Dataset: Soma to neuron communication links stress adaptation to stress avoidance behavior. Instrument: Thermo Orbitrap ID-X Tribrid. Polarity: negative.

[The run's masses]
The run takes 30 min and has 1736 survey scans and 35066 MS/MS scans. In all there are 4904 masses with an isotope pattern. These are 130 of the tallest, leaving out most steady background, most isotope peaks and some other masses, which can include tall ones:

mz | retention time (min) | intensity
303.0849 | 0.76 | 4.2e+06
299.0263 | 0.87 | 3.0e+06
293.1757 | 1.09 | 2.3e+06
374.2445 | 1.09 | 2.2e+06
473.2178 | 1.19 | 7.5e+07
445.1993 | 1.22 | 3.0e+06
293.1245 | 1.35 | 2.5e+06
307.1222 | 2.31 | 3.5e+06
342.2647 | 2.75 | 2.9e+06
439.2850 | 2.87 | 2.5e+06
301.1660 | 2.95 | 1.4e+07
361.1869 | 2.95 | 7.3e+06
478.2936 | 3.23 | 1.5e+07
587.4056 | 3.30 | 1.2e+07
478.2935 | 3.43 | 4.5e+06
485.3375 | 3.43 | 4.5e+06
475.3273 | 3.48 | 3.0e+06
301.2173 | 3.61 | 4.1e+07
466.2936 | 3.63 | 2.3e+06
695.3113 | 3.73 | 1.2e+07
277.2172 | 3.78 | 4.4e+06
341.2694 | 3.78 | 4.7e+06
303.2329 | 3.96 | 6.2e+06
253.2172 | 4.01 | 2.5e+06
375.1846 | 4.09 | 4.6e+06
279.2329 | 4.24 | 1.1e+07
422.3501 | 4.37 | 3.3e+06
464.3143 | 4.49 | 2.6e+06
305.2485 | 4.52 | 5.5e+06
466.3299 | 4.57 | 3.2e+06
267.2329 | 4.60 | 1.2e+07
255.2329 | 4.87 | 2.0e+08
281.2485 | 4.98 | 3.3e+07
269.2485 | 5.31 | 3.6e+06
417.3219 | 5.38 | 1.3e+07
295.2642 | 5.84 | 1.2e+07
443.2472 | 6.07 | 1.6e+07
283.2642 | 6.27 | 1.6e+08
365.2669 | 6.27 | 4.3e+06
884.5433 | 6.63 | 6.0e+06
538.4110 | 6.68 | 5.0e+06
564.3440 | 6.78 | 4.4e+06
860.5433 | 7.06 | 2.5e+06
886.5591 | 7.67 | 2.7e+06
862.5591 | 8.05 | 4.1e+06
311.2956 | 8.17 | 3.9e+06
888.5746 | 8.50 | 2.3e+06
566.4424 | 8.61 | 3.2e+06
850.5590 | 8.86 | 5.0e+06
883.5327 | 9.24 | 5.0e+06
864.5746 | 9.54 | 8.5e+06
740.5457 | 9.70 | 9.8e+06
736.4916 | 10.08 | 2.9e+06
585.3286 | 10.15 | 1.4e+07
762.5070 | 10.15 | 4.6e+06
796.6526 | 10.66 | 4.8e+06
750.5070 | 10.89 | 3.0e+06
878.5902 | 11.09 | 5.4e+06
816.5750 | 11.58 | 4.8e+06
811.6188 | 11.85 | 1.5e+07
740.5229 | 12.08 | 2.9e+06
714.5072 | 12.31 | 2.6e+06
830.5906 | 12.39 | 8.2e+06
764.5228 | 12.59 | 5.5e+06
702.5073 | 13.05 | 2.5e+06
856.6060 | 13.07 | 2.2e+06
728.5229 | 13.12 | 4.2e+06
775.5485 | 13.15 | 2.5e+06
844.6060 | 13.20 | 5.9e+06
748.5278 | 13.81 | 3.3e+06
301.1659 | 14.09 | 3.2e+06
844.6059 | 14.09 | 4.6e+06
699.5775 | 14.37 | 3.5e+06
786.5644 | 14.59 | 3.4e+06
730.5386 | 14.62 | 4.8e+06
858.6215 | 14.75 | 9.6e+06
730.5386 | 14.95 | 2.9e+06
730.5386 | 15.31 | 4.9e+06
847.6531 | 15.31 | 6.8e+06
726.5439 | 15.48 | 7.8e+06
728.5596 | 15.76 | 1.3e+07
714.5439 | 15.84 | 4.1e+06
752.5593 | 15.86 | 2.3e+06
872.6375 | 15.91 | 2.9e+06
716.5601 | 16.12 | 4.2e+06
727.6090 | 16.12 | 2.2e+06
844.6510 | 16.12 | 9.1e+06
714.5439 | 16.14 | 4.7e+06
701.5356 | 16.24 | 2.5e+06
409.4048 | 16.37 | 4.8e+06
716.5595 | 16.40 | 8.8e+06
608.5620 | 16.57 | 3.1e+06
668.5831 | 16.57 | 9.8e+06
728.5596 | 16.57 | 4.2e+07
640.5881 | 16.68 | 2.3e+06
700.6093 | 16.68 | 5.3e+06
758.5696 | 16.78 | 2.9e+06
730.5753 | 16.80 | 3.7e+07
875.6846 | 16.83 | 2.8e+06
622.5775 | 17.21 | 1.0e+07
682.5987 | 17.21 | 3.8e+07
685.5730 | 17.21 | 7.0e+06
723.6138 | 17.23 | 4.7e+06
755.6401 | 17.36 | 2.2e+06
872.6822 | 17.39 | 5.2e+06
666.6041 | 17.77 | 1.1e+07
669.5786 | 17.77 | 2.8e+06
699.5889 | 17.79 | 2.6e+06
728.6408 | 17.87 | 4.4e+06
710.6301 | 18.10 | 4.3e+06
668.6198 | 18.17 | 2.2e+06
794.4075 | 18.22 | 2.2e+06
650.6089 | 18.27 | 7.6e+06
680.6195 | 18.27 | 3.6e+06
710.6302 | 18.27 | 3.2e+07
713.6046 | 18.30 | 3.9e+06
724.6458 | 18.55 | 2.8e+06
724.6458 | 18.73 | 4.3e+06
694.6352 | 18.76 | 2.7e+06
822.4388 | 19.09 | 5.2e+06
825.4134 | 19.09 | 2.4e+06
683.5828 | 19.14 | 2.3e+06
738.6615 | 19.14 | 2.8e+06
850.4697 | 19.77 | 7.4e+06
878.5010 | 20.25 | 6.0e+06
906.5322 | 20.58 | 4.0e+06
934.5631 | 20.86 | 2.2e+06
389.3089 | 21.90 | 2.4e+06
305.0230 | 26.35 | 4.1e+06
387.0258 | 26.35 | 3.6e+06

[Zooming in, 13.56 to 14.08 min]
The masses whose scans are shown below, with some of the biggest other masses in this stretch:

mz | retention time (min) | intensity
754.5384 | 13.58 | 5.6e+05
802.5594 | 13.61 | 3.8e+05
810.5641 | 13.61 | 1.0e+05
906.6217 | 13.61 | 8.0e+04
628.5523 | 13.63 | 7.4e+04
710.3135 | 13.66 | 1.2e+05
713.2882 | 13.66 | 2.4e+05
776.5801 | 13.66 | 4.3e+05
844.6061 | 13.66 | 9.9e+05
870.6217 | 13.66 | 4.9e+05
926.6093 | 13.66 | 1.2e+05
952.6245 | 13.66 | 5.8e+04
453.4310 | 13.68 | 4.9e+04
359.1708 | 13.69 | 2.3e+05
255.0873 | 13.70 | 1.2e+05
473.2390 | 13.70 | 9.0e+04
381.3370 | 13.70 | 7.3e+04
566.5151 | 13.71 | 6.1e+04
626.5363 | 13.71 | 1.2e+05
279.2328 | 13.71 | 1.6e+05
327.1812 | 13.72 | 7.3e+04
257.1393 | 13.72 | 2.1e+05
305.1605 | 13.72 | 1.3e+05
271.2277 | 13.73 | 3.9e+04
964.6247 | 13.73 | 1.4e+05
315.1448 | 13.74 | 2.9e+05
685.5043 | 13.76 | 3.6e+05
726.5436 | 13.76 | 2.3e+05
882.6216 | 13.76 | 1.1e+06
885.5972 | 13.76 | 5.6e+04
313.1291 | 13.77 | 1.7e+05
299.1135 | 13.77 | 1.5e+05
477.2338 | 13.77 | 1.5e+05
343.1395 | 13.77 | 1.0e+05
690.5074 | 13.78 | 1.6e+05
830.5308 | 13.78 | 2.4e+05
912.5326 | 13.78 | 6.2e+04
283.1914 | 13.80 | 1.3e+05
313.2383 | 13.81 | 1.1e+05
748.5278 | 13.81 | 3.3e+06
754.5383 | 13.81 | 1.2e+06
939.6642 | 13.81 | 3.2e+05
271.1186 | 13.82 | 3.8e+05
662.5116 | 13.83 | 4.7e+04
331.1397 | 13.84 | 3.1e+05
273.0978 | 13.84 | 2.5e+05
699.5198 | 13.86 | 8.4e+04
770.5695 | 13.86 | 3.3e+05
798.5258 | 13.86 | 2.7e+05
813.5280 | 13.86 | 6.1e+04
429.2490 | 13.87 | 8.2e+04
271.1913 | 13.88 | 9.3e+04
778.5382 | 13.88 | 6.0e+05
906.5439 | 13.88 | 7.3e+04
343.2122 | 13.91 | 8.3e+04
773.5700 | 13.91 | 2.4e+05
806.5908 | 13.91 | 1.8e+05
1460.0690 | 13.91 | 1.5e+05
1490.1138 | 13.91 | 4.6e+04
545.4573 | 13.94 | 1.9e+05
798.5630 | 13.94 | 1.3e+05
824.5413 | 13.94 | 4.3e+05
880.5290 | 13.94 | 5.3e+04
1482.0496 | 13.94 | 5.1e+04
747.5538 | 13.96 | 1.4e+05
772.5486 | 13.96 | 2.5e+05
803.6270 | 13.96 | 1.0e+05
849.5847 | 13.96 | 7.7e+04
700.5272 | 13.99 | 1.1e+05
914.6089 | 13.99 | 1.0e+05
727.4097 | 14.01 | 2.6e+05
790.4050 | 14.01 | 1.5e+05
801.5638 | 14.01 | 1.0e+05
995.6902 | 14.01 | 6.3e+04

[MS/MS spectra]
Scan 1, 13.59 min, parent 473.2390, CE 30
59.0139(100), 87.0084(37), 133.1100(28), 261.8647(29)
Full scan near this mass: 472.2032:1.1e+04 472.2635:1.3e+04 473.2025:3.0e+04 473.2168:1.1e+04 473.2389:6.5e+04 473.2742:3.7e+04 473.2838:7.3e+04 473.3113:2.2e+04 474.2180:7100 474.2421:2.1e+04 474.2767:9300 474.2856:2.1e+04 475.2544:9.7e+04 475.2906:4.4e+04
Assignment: Ion formula probably C23H37O10-. This scan alone may not settle the call. Estimated probability 0.84. The spectrum may be mixed.
Peak formulas, by exact mass: 87.0084 C3H3O3- | 59.0139 C2H3O2-

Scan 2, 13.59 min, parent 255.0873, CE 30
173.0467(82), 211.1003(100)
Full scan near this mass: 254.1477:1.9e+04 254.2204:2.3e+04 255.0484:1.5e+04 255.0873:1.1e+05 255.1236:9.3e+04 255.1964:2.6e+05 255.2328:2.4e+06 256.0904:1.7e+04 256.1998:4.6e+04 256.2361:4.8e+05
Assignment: Composition C12H15O6-; not identified further. This scan alone may not settle the call. The spectrum may be mixed.

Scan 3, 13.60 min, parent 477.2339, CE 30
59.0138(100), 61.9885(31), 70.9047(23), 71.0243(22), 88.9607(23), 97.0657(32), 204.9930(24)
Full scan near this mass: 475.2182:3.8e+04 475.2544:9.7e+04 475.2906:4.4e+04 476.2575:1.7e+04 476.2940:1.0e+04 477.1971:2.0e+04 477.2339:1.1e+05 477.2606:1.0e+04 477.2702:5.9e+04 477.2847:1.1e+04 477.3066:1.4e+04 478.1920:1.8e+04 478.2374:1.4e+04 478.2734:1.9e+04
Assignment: Composition C22H37O11-; not identified further. This scan alone may not settle the call. Estimated probability 0.94. The spectrum may be mixed.
Peak formulas, by exact mass: 97.0657 C6H9O- | 59.0138 C2H3O2-

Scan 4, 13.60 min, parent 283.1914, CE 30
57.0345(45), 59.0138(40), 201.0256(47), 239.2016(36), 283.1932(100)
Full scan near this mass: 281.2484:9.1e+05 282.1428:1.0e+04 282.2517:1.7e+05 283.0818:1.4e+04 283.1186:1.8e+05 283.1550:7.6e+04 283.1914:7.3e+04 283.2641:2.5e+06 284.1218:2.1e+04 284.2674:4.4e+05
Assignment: Composition C16H27O4-; not identified further. This scan alone may not settle the call. Estimated probability 0.94. The spectrum may be mixed.
Peak formulas, by exact mass: 283.1932 C16H27O4- (precursor) | 239.2016 C15H27O2- (loss of CO2) | 59.0138 C2H3O2- | 57.0345 C3H5O-

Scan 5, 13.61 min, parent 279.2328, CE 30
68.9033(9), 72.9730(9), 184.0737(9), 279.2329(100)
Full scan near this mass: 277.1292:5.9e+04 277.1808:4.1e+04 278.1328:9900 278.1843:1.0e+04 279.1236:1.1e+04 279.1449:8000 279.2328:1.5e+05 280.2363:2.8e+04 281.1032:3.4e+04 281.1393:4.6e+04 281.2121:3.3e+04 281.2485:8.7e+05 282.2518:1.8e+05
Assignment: Ion formula probably C18H31O2-. May be an in-source fragment.

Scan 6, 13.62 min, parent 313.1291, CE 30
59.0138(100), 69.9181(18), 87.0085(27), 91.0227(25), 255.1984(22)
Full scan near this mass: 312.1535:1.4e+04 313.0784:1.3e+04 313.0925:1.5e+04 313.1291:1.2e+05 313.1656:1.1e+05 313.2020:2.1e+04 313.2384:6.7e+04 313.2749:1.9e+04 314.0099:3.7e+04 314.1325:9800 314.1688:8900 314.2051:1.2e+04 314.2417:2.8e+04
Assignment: Ion formula probably C15H21O7-. Estimated probability 0.54. The spectrum may be mixed.
Peak formulas, by exact mass: 87.0085 C3H3O3- | 59.0138 C2H3O2-

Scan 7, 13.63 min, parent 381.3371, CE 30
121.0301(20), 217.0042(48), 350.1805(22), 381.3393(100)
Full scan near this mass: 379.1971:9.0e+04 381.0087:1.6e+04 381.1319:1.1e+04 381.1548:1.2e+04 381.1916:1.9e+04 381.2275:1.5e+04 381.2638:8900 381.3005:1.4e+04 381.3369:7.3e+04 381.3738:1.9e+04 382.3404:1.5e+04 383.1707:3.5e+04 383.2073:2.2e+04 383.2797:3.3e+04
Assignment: Ion formula probably C24H45O3-. This scan alone may not settle the call. The spectrum may be mixed.

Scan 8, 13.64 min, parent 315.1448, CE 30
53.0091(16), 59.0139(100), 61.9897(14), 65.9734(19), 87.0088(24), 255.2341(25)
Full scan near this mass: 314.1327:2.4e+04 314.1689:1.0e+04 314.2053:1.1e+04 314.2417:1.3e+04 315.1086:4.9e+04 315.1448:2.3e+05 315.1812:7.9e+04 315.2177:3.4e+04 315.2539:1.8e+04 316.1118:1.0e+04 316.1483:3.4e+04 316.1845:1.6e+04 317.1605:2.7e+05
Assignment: Composition C15H23O7-; not identified further. This scan alone may not settle the call. Estimated probability 0.93.
Peak formulas, by exact mass: 87.0088 C3H3O3- | 59.0139 C2H3O2-

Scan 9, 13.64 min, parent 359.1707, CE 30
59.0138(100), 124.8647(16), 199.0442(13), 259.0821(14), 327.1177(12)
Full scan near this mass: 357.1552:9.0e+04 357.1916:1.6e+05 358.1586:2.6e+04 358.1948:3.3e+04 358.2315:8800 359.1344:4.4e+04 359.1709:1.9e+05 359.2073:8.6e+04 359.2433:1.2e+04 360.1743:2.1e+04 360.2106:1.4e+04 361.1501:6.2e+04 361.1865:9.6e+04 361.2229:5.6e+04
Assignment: Ion formula probably C17H27O8-. Estimated probability 0.85.
Peak formulas, by exact mass: 259.0821 C11H15O7- (loss of C6H12O) | 59.0138 C2H3O2-

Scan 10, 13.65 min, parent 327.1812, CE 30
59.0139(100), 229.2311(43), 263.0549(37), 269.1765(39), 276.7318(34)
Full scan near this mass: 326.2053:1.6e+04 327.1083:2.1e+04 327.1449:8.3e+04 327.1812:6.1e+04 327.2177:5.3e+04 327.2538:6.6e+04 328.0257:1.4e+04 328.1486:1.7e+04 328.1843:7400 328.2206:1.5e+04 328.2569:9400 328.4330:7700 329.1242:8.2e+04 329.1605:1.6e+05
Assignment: Ion formula probably C17H27O6-. Estimated probability 0.55. The spectrum may be mixed.
Peak formulas, by exact mass: 269.1765 C15H25O4- (loss of C2H2O2) | 59.0139 C2H3O2-

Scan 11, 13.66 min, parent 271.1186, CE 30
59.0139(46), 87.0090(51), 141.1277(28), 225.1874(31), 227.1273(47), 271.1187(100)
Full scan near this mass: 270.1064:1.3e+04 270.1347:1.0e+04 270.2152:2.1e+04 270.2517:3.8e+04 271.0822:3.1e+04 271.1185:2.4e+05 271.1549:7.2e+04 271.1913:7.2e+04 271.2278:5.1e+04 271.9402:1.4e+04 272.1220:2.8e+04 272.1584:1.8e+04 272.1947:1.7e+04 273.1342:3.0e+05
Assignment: Ion formula probably C13H19O6-. Estimated probability 0.83.
Chance of each structure for C13H20O6 [M-H]-: Asperitaconic acid B, C=C(C(=O)O)C(CCCCCCOC(C)=O)C(=O)O (9%) | 6-Acetoxy-piliformic-acid, CC(=O)OCCCCCC=C(C(=O)O)C(C)C(=O)O (7%) | other (84%)
Peak formulas, by exact mass: 271.1187 C13H19O6- (precursor) | 141.1277 C9H17O- (loss of C4H2O5) | 87.0090 C3H3O3- (loss of C10H16O3) | 59.0139 C2H3O2-

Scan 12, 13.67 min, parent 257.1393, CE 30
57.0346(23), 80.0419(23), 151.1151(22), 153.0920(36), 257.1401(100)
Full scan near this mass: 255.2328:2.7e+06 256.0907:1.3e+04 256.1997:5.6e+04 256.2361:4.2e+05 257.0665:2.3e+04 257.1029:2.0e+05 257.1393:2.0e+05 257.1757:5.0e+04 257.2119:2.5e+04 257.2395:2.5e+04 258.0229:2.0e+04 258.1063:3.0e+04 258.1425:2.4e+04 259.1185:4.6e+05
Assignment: Ion formula probably C13H21O5-. Estimated probability 0.88. The spectrum may be mixed.
Chance of each structure for C13H22O5 [M-H]-: 3-oxo-4,4-di(propan-2-yloxy)hept-6-enoic acid, C=CCC(OC(C)C)(OC(C)C)C(=O)CC(=O)O (9%) | 2-cyclopentyl-6-hydroxy-2-methoxycarbonylhexanoic acid, COC(=O)C(CCCCO)(C(=O)O)C1CCCC1 (4%) | other (87%)
Peak formulas, by exact mass: 257.1401 C13H21O5- (precursor) | 153.0920 C9H13O2- (loss of C4H8O3) | 57.0346 C3H5O-

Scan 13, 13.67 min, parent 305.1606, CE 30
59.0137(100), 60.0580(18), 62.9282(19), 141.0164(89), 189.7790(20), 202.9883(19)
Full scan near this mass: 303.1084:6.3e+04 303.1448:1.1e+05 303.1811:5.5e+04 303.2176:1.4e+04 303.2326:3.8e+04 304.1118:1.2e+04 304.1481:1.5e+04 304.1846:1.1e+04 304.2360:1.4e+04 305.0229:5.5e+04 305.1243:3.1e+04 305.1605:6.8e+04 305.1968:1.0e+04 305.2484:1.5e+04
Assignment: Ion formula probably C14H25O7-. This scan alone may not settle the call. Some main peaks are unassigned, so the spectrum may be mixed. The spectrum may be mixed.

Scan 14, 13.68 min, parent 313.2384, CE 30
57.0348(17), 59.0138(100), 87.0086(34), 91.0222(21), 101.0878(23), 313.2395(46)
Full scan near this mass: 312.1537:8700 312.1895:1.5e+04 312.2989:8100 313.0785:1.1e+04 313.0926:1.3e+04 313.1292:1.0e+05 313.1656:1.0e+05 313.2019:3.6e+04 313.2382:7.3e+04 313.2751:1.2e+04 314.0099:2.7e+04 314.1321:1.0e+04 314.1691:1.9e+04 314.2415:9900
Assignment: Ion formula probably C18H33O4-. Estimated probability 0.85. The spectrum may be mixed.
Peak formulas, by exact mass: 313.2395 C18H33O4- (precursor) | 87.0086 C3H3O3- | 59.0138 C2H3O2- | 57.0348 C3H5O-

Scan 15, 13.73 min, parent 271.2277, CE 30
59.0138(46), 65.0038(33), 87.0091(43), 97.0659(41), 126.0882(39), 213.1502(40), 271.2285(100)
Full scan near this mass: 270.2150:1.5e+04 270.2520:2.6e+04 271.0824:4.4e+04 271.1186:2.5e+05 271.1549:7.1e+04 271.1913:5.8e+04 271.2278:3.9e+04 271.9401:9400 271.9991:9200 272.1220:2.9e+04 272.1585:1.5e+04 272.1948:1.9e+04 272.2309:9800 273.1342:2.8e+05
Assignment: Ion formula probably C16H31O3-. Estimated probability 0.82. The spectrum may be mixed.
Peak formulas, by exact mass: 271.2285 C16H31O3- (precursor) | 213.1502 C12H21O3- (loss of C4H10) | 97.0659 C6H9O- (loss of C10H22O2) | 87.0091 C3H3O3- (loss of C13H28) | 65.0038 C4HO- | 59.0138 C2H3O2-

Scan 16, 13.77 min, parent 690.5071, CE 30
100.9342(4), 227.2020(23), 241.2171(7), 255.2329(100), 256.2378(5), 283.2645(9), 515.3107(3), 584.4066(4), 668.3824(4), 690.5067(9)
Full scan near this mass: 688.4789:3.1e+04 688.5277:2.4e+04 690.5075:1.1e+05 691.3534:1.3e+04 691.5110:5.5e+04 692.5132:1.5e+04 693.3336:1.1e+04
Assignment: Tentatively the lipid PE 32:0 (C37H74NO8P, [M-H]-). Estimated probability 0.56.
Peak formulas, by exact mass: 690.5067 C37H73NO8P- (precursor) | 283.2645 C18H35O2- | 255.2329 C16H31O2- | 241.2171 C15H29O2- | 227.2020 C14H27O2-

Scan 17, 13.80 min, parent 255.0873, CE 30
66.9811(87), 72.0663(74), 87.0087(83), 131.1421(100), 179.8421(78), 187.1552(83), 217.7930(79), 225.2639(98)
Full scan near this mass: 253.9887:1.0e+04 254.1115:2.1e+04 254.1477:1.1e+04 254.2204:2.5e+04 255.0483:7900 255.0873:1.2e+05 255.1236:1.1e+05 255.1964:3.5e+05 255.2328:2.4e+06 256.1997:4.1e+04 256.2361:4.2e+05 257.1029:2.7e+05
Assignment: Composition C12H15O6-; not identified further. This scan alone may not settle the call. The spectrum may be mixed.

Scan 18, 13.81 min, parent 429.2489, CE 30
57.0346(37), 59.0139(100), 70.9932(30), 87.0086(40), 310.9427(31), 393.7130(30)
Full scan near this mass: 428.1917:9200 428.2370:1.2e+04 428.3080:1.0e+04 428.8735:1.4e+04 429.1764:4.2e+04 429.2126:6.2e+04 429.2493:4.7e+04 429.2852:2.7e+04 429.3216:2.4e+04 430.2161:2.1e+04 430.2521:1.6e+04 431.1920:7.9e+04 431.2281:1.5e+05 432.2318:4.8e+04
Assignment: Ion formula probably C22H37O8-. This scan alone may not settle the call. Estimated probability 0.85. The spectrum may be mixed.
Peak formulas, by exact mass: 87.0086 C3H3O3- | 59.0139 C2H3O2- | 57.0346 C3H5O-

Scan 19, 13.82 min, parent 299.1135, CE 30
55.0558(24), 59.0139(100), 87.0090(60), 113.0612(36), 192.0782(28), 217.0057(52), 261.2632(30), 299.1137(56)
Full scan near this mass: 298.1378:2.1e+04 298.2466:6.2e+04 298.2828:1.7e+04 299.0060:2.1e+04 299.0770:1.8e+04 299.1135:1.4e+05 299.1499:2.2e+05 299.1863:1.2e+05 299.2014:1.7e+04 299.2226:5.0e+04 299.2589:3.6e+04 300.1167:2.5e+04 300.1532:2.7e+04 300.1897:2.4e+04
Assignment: Ion formula probably C14H19O7-. Estimated probability 0.65. The spectrum may be mixed.
Peak formulas, by exact mass: 299.1137 C14H19O7- (precursor) | 113.0612 C6H9O2- (loss of C8H10O5) | 87.0090 C3H3O3- | 59.0139 C2H3O2- | 55.0558 C4H7-

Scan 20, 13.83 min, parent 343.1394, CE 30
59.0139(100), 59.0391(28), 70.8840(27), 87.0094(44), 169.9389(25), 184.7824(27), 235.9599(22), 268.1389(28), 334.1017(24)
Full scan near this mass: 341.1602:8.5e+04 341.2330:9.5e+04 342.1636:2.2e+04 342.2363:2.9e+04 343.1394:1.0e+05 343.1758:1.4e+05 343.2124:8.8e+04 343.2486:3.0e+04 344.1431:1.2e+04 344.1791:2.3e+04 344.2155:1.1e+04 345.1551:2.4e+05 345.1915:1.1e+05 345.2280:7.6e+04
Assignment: Composition C16H23O8-; not identified further. This scan alone may not settle the call. The spectrum may be mixed.

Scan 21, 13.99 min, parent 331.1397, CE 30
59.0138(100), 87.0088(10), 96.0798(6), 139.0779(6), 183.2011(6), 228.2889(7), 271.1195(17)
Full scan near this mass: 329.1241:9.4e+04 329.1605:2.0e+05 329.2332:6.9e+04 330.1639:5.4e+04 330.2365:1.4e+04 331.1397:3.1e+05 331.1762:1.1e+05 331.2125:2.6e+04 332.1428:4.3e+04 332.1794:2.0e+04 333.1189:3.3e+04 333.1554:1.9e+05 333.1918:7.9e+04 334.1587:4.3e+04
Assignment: Composition C15H23O8-; not identified further. Estimated probability 0.99.
Peak formulas, by exact mass: 271.1195 C13H19O6- (loss of C2H4O2) | 87.0088 C3H3O3- | 59.0138 C2H3O2-

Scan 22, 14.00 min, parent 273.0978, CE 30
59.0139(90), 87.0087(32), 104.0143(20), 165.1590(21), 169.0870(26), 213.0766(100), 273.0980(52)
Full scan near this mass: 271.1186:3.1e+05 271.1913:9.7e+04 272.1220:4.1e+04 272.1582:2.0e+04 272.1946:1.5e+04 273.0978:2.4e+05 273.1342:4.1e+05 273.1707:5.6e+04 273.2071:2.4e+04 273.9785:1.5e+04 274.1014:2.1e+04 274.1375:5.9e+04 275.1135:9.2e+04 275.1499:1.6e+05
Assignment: Composition C12H17O7-; not identified further. Estimated probability 0.99.
Peak formulas, by exact mass: 273.0980 C12H17O7- (precursor) | 213.0766 C10H13O5- (loss of C2H4O2) | 169.0870 C9H13O3- (loss of C3H4O4) | 87.0087 C3H3O3- (loss of C9H14O4) | 59.0139 C2H3O2-

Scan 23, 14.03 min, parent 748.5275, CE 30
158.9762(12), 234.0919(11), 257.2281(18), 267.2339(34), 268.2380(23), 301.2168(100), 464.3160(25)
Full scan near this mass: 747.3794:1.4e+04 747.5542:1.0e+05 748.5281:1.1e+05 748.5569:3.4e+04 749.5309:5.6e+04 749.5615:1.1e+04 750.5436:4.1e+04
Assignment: C43H75NO7P-; most likely C43H76NO7P as [M-H]-. No structure assigned. Estimated probability 0.99. Likely class: Glycerophospholipids.
Peak formulas, by exact mass: 464.3160 C23H47NO6P- | 301.2168 C20H29O2- | 267.2339 C17H31O2- | 257.2281 C19H29- | 234.0919 C16H12NO-

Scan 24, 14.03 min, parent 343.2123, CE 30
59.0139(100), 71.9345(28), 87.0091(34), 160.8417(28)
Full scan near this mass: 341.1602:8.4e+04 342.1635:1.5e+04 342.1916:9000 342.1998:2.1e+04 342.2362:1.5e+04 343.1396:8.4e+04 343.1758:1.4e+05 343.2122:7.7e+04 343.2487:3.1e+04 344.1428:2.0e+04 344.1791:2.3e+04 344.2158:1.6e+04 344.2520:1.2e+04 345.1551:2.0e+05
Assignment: Composition C18H31O6-; not identified further. Estimated probability 0.95.
Peak formulas, by exact mass: 87.0091 C3H3O3- | 59.0139 C2H3O2-

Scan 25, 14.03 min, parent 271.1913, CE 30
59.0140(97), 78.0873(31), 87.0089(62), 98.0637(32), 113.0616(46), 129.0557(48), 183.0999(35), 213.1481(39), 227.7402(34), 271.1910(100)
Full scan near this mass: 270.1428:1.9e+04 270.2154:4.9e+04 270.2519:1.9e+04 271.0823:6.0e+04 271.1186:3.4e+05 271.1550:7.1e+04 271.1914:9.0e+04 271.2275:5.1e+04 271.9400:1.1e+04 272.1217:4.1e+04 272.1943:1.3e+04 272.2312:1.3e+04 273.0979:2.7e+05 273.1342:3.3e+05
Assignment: Composition C15H27O4-; not identified further. Estimated probability 0.90.
Peak formulas, by exact mass: 271.1910 C15H27O4- (precursor) | 129.0557 C6H9O3- (loss of C9H18O) | 113.0616 C6H9O2- (loss of C9H18O2) | 87.0089 C3H3O3- (loss of C12H24O) | 59.0140 C2H3O2-

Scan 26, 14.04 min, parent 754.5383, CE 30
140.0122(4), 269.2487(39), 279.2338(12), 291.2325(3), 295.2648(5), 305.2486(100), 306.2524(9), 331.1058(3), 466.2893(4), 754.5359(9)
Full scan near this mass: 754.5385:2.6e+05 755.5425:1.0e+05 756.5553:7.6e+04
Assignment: Lipid: PE 17:0_20:3 (C42H78NO8P, [M-H]-).
Peak formulas, by exact mass: 754.5359 C42H77NO8P- (precursor) | 305.2486 C20H33O2- | 295.2648 C19H35O2- | 279.2338 C18H31O2- | 269.2487 C17H33O2-

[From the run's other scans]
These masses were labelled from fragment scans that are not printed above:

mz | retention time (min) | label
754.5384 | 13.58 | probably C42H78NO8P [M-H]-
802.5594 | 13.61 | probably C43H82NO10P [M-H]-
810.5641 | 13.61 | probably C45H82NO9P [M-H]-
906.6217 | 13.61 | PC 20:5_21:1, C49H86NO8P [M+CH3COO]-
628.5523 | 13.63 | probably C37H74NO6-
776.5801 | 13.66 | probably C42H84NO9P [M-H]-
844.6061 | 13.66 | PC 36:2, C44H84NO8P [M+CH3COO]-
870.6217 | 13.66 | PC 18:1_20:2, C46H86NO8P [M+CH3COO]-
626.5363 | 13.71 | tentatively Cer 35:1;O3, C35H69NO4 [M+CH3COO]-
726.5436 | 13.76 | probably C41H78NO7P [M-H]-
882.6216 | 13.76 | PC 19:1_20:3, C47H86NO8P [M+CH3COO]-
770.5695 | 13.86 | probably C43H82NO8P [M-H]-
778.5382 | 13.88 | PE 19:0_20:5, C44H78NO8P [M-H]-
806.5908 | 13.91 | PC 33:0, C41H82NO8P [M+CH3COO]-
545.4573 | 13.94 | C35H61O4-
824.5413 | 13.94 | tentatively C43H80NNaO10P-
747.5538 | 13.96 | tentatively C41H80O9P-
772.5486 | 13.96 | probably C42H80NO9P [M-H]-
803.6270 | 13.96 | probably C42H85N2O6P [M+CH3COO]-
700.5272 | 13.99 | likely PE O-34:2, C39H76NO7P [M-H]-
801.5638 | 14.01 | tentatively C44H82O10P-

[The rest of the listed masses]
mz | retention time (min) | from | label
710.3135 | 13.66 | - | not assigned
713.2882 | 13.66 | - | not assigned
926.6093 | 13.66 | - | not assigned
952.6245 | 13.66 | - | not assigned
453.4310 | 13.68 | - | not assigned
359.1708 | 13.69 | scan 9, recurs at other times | tentatively C17H27O8- (perhaps background, or a peak's tail)
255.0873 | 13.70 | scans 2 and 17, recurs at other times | probably C12H15O6- (the spectrum may be mixed) (perhaps background, or a peak's tail)
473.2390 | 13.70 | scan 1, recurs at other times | tentatively C23H37O10- (the spectrum may be mixed) (perhaps background, or a peak's tail)
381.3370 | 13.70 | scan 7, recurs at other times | tentatively C24H45O3- (the spectrum may be mixed) (perhaps background, or a peak's tail)
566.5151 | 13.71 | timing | probably [M-H]- of the molecule that gives 626.5363 (tentatively Cer 35:1;O3)
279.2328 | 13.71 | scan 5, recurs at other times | tentatively C18H31O2- (perhaps background, or a peak's tail)
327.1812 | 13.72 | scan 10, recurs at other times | tentatively C17H27O6- (the spectrum may be mixed) (perhaps background, or a peak's tail)
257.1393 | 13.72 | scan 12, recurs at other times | tentatively C13H21O5- (the spectrum may be mixed) (perhaps background, or a peak's tail)
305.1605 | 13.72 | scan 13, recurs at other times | tentatively C14H25O7- (the spectrum may be mixed) (perhaps background, or a peak's tail)
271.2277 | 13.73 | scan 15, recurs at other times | tentatively C16H31O3- (the spectrum may be mixed) (perhaps background, or a peak's tail)
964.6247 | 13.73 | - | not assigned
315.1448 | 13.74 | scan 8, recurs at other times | probably C15H23O7- (perhaps background, or a peak's tail)
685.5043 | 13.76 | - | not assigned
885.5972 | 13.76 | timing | probably [M+NO3]- of the molecule that gives 882.6216 (PC 19:1_20:3)
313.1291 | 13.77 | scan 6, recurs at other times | tentatively C15H21O7- (the spectrum may be mixed) (perhaps background, or a peak's tail)
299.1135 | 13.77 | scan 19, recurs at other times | tentatively C14H19O7- (the spectrum may be mixed) (perhaps background, or a peak's tail)
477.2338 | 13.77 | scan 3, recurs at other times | probably C22H37O11- (the spectrum may be mixed) (perhaps background, or a peak's tail)
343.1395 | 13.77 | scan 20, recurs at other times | probably C16H23O8- (the spectrum may be mixed) (perhaps background, or a peak's tail)
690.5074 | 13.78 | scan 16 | tentatively PE 32:0, C37H74NO8P [M-H]-
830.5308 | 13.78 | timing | probably [M-H+CH3COONa]- of the molecule that gives 748.5278 (C43H76NO7P)
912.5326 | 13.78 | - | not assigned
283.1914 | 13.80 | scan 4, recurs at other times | probably C16H27O4- (the spectrum may be mixed) (perhaps background, or a peak's tail)
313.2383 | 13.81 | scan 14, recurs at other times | tentatively C18H33O4- (the spectrum may be mixed) (perhaps background, or a peak's tail)
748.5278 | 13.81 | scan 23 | probably C43H76NO7P [M-H]-
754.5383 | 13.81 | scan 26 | PE 17:0_20:3, C42H78NO8P [M-H]-
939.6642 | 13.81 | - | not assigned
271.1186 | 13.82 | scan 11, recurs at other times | tentatively C13H19O6- (perhaps background, or a peak's tail)
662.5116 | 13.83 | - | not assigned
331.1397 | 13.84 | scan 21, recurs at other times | C15H23O8- (perhaps background, or a peak's tail)
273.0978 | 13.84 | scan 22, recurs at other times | C12H17O7- (perhaps background, or a peak's tail)
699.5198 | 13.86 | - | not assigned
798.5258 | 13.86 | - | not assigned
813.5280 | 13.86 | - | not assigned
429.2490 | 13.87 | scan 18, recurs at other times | tentatively C22H37O8- (the spectrum may be mixed) (perhaps background, or a peak's tail)
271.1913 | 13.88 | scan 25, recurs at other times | C15H27O4- (perhaps background, or a peak's tail)
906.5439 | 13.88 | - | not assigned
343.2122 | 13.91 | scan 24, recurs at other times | C18H31O6- (perhaps background, or a peak's tail)
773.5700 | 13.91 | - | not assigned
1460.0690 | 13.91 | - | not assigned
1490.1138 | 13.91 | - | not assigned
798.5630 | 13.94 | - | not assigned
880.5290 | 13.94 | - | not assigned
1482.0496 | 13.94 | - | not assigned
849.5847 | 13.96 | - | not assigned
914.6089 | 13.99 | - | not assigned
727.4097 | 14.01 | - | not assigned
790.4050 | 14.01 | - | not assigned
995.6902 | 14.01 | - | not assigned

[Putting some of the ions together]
- At 13.71 min, 2 masses probably come from one molecule, tentatively Cer 35:1;O3 (C35H69NO4): 626.5363 [M+CH3COO]- and 566.5151 [M-H]-.
- At 13.76 min, 2 masses probably come from one molecule, PC 19:1_20:3 (C47H86NO8P): 882.6216 [M+CH3COO]- and 885.5972 [M+NO3]-.
- At 13.81 min, 2 masses probably come from one molecule, C43H76NO7P: 748.5278 [M-H]- and 830.5308 [M-H+CH3COONa]-.